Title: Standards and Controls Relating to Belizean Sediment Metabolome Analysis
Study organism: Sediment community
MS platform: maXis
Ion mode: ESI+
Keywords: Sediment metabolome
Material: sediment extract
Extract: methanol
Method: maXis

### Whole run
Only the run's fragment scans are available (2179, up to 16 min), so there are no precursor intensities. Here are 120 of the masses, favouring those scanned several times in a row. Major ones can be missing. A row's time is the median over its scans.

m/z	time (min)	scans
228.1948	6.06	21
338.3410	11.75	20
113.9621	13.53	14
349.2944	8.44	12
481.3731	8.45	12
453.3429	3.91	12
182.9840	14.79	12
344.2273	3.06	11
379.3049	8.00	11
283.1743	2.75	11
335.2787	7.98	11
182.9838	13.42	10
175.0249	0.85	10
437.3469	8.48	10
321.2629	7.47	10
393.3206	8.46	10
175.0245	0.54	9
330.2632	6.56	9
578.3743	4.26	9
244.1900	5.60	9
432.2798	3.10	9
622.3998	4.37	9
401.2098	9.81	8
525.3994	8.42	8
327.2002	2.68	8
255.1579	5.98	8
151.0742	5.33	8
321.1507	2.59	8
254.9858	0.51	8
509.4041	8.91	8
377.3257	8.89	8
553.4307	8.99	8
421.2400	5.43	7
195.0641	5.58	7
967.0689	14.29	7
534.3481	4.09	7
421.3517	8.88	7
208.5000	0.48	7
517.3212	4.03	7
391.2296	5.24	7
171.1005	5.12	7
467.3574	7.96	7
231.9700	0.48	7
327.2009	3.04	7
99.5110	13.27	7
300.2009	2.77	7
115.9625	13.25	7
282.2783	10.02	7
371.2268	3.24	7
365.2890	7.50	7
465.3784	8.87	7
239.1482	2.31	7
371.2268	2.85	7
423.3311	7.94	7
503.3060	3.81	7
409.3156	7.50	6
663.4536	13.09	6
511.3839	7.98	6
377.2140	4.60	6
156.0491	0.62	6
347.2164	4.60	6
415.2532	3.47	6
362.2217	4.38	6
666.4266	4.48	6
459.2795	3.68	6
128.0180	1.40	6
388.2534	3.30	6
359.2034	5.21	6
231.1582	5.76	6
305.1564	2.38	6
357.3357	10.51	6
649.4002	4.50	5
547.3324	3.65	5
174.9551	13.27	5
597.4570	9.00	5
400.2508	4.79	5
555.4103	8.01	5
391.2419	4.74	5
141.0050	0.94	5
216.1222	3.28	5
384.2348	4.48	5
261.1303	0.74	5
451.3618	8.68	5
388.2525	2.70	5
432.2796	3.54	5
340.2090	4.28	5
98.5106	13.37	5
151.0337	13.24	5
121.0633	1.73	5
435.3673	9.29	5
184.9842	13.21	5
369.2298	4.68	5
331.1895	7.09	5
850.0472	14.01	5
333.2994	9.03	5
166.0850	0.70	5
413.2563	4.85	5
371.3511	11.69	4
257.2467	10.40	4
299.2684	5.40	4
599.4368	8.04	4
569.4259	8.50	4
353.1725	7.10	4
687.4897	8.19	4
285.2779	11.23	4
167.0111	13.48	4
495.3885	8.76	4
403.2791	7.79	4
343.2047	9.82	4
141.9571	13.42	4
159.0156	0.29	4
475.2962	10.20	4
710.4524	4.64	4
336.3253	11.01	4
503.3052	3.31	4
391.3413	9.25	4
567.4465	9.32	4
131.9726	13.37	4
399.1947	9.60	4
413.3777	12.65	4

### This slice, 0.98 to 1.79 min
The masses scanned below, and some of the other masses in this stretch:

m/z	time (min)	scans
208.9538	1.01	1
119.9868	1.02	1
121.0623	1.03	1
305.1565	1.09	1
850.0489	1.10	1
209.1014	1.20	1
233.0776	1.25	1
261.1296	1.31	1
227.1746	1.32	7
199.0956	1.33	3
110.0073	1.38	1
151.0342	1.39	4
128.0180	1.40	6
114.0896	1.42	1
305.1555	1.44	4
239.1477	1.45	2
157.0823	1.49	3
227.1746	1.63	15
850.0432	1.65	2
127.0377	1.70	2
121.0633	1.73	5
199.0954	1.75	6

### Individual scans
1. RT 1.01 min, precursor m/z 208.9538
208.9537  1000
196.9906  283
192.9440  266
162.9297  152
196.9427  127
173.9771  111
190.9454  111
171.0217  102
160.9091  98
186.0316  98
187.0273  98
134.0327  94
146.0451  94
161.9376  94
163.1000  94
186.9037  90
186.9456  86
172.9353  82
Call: No confident match or formula.

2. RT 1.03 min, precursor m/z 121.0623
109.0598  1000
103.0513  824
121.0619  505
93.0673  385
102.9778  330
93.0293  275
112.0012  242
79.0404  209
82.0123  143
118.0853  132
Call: Precursor loses H2O to 103.0513, CO to 93.0673.

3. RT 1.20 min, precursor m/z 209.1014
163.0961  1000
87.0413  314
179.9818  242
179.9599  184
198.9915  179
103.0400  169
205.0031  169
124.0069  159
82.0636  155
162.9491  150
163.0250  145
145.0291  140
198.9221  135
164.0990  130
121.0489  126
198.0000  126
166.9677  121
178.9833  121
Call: Ion formula C8H17O6+; adduct and structure open. Some main peaks are unassigned, so the spectrum may be mixed.

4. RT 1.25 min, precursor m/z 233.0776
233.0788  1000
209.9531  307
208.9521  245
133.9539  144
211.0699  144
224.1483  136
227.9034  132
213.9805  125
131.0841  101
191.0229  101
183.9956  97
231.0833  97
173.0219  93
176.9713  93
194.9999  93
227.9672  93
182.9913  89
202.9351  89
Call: Fragments with one fitting formula: 131.0841 C10H11+.

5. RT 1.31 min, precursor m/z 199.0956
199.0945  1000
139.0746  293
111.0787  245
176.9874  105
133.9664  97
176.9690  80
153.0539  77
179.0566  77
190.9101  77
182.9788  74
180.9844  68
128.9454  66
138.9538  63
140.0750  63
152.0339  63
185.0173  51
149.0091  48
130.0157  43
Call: Tentative composition C10H15O4+. This scan alone may not settle the call.

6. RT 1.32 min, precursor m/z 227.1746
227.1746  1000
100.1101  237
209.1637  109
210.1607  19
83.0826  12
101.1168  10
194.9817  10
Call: Ion formula C12H23N2O2+; adduct and structure open. This scan alone may not settle the call.

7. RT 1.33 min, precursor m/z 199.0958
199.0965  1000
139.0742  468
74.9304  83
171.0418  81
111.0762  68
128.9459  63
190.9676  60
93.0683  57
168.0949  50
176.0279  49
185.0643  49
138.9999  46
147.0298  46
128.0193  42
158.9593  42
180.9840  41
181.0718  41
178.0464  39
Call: Likely formula C10H14O4 ([M+H]+, ion C10H15O4+). Estimated probability 0.71.
Chance of each structure for C10H14O4 [M+H]+: 0.14 (2-methyl-7-oxo-6-oxabicyclo[3.2.1]octan-4-yl) acetate, CC(=O)OC1CC(C)C2CC1OC2=O; 0.07 3,4-diacetylhexane-2,5-dione, CC(=O)C(C(C)=O)C(C(C)=O)C(C)=O; 0.07 2,7-dioxatricyclo[4.3.1.03,8]decan-5-yl acetate, CC(=O)OC1CC2OC3CC1OC2C3; 0.72 not listed
Assigned peaks: 199.0965: precursor; 139.0742: C8H11O2+ loss of C2H4O2; 93.0683: C7H9+ loss of C3H6O4

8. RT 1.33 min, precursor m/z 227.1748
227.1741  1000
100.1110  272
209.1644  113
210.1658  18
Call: Likely formula C12H22N2O2 ([M+H]+, ion C12H23N2O2+). This scan alone may not settle the call. Estimated probability 0.78.
Assigned peaks: 227.1741: precursor; 209.1644: C12H21N2O+ loss of H2O; 100.1110: C6H14N+ loss of C6H9NO2

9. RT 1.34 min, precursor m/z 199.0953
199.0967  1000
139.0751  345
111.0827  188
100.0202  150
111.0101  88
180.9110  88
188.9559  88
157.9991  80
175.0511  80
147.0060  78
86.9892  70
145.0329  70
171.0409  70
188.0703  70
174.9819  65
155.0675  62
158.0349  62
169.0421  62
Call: Fragments with one fitting formula: 139.0751 C8H11O2+.

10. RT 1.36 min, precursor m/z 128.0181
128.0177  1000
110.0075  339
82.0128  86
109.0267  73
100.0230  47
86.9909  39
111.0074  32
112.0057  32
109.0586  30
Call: Precursor loses H2O to 110.0075, CO to 100.0230, CH2O2 to 82.0128.

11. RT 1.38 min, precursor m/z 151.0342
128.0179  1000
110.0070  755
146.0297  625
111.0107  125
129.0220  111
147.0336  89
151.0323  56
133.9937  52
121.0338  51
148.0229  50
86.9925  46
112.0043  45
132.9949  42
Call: Likely magnesium adduct ion: MgC5H7N2O2+. Estimated probability 0.56.

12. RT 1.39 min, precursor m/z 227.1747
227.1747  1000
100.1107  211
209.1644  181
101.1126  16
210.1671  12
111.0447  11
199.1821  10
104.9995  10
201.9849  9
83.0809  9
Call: Likely formula C12H22N2O2 ([M+H]+, ion C12H23N2O2+). This scan alone may not settle the call. Estimated probability 0.81.
Chance of each structure for C12H22N2O2 [M+H]+: 0.39 1,8-diazacyclotetradecane-2,7-dione, O=C1CCCCC(=O)NCCCCCCN1; 0.61 not listed
Assigned peaks: 227.1747: precursor; 100.1107: C6H14N+ loss of C6H9NO2

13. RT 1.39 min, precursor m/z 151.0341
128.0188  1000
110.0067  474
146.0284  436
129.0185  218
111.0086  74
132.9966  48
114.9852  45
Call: Likely magnesium adduct ion: MgC5H7N2O2+. Estimated probability 0.56.

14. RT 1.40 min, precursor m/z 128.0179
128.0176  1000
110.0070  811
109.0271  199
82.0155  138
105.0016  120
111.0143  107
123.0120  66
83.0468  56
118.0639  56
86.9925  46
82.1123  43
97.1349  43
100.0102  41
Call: Precursor loses H2O to 110.0070.

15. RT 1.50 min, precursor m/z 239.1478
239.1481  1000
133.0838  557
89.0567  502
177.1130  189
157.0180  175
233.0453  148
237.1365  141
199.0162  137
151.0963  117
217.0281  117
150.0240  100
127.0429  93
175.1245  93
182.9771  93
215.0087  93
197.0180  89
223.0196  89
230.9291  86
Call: Tentative composition C10H23O6+. The call may need more than this one scan. Some main peaks are unassigned, so the spectrum may be mixed.

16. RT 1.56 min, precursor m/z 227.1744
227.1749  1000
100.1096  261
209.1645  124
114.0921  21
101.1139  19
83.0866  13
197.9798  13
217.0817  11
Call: Ion formula C12H23N2O2+; adduct and structure open. This scan alone may not settle the call.

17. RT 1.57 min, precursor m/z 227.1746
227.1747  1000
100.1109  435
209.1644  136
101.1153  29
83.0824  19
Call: Likely formula C12H22N2O2 ([M+H]+, ion C12H23N2O2+). This scan alone may not settle the call. Estimated probability 0.79.
Chance of each structure for C12H22N2O2 [M+H]+: 0.13 1,8-diazacyclotetradecane-2,7-dione, O=C1CCCCC(=O)NCCCCCCN1; 0.87 not listed
Assigned peaks: 227.1747: precursor; 100.1109: C6H14N+ loss of C6H9NO2

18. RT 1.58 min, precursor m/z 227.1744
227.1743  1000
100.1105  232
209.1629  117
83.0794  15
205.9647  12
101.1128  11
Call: Likely formula C12H22N2O2 ([M+H]+, ion C12H23N2O2+). This scan alone may not settle the call. Estimated probability 0.79.
Chance of each structure for C12H22N2O2 [M+H]+: 0.13 1,8-diazacyclotetradecane-2,7-dione, O=C1CCCCC(=O)NCCCCCCN1; 0.87 not listed
Assigned peaks: 227.1743: precursor; 209.1629: C12H21N2O+ loss of H2O; 100.1105: C6H14N+ loss of C6H9NO2

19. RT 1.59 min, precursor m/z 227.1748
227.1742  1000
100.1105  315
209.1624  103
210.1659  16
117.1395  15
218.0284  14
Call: Likely formula C12H22N2O2 ([M+H]+, ion C12H23N2O2+). This scan alone may not settle the call. Estimated probability 0.81.
Chance of each structure for C12H22N2O2 [M+H]+: 0.39 1,8-diazacyclotetradecane-2,7-dione, O=C1CCCCC(=O)NCCCCCCN1; 0.61 not listed
Assigned peaks: 227.1742: precursor; 209.1624: C12H21N2O+ loss of H2O; 100.1105: C6H14N+ loss of C6H9NO2

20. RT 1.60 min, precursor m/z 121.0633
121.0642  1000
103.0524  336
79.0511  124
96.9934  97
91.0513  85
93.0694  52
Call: Tentative composition C8H9O+.

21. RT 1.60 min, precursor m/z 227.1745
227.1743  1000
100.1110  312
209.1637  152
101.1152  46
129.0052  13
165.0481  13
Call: Likely formula C12H22N2O2 ([M+H]+, ion C12H23N2O2+). This scan alone may not settle the call. Estimated probability 0.79.
Chance of each structure for C12H22N2O2 [M+H]+: 0.13 1,8-diazacyclotetradecane-2,7-dione, O=C1CCCCC(=O)NCCCCCCN1; 0.87 not listed
Assigned peaks: 227.1743: precursor; 209.1637: C12H21N2O+ loss of H2O; 100.1110: C6H14N+ loss of C6H9NO2

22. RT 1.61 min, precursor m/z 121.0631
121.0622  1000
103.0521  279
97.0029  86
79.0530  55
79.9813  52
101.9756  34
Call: Precursor loses H2O to 103.0521, C2H2O to 79.0530. Fragments with one fitting formula: 79.0530 C6H7+.

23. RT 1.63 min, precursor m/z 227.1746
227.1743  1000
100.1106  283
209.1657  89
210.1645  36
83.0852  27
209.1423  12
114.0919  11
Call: Likely formula C12H22N2O2 ([M+H]+, ion C12H23N2O2+). This scan alone may not settle the call. Estimated probability 0.81.
Chance of each structure for C12H22N2O2 [M+H]+: 0.39 1,8-diazacyclotetradecane-2,7-dione, O=C1CCCCC(=O)NCCCCCCN1; 0.61 not listed
Assigned peaks: 227.1743: precursor; 100.1106: C6H14N+ loss of C6H9NO2; 83.0852: C6H11+ loss of C6H12N2O2

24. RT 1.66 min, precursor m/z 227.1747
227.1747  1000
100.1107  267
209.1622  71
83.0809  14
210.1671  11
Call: Likely formula C12H22N2O2 ([M+H]+, ion C12H23N2O2+). This scan alone may not settle the call. Estimated probability 0.81.
Chance of each structure for C12H22N2O2 [M+H]+: 0.39 1,8-diazacyclotetradecane-2,7-dione, O=C1CCCCC(=O)NCCCCCCN1; 0.61 not listed
Assigned peaks: 227.1747: precursor; 100.1107: C6H14N+ loss of C6H9NO2

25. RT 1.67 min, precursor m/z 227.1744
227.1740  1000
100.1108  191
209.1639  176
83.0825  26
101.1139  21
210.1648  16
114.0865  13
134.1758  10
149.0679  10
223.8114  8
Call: Likely formula C12H22N2O2 ([M+H]+, ion C12H23N2O2+). This scan alone may not settle the call. Estimated probability 0.81.
Chance of each structure for C12H22N2O2 [M+H]+: 0.39 1,8-diazacyclotetradecane-2,7-dione, O=C1CCCCC(=O)NCCCCCCN1; 0.61 not listed
Assigned peaks: 227.1740: precursor; 209.1639: C12H21N2O+ loss of H2O; 100.1108: C6H14N+ loss of C6H9NO2

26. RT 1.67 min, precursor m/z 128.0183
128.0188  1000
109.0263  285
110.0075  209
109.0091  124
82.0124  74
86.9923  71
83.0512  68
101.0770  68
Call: Precursor loses H2O to 110.0075, CH2O2 to 82.0124.

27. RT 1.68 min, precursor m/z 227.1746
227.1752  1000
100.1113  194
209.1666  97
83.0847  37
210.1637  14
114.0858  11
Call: Likely formula C12H22N2O2 ([M+H]+, ion C12H23N2O2+). This scan alone may not settle the call. Estimated probability 0.81.
Chance of each structure for C12H22N2O2 [M+H]+: 0.39 1,8-diazacyclotetradecane-2,7-dione, O=C1CCCCC(=O)NCCCCCCN1; 0.61 not listed
Assigned peaks: 227.1752: precursor; 100.1113: C6H14N+ loss of C6H9NO2; 83.0847: C6H11+ loss of C6H12N2O2

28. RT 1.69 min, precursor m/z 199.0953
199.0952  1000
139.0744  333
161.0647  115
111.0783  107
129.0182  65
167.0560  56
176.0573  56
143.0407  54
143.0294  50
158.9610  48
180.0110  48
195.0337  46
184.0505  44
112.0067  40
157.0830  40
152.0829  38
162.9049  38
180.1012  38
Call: Precursor loses C2H2O to 157.0830, C2H4O2 to 139.0744.

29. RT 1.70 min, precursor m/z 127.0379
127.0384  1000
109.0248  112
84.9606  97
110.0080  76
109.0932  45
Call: Likely inorganic or metal-containing ion. This scan alone may not settle the call. Estimated probability 0.78.

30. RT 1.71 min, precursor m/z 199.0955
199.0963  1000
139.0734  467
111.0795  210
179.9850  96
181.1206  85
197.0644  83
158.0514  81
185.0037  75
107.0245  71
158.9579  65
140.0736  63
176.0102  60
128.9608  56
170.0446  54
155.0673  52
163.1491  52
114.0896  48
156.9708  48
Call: Precursor loses C2H4O2 to 139.0734. Fragments with one fitting formula: 111.0795 C7H11O+.

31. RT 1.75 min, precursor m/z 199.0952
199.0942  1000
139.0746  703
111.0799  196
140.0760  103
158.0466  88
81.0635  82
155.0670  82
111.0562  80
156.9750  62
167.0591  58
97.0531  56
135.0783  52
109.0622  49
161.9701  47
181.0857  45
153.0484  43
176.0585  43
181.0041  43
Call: Formula candidates: C10H15O4+ 0.10. Precursor loses C2H4O2 to 139.0746. Fragments with one fitting formula: 111.0799 C7H11O+.

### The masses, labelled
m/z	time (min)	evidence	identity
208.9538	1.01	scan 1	unassigned
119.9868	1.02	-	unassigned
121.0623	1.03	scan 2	unassigned
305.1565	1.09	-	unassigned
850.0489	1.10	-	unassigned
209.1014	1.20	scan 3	probably C8H17O6+ (the spectrum may be mixed)
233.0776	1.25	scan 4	unassigned
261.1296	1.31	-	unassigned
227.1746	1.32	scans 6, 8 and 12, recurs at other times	probably C12H22N2O2 [M+H]+ (perhaps background, or a peak's tail)
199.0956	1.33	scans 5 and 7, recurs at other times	probably C10H14O4 [M+H]+ (perhaps background, or a peak's tail)
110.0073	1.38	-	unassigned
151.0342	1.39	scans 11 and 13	probably a magnesium adduct ion
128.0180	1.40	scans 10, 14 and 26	unassigned
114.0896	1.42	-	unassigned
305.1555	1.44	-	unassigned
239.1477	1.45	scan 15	tentatively C10H23O6+ (the spectrum may be mixed)
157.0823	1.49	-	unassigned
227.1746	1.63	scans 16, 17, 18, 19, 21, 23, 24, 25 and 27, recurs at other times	probably C12H22N2O2 [M+H]+ (perhaps background, or a peak's tail)
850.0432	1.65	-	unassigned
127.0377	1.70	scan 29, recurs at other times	probably an inorganic or metal-containing ion (perhaps background, or a peak's tail)
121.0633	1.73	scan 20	tentatively C8H9O+
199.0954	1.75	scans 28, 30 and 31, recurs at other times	unassigned (perhaps background, or a peak's tail)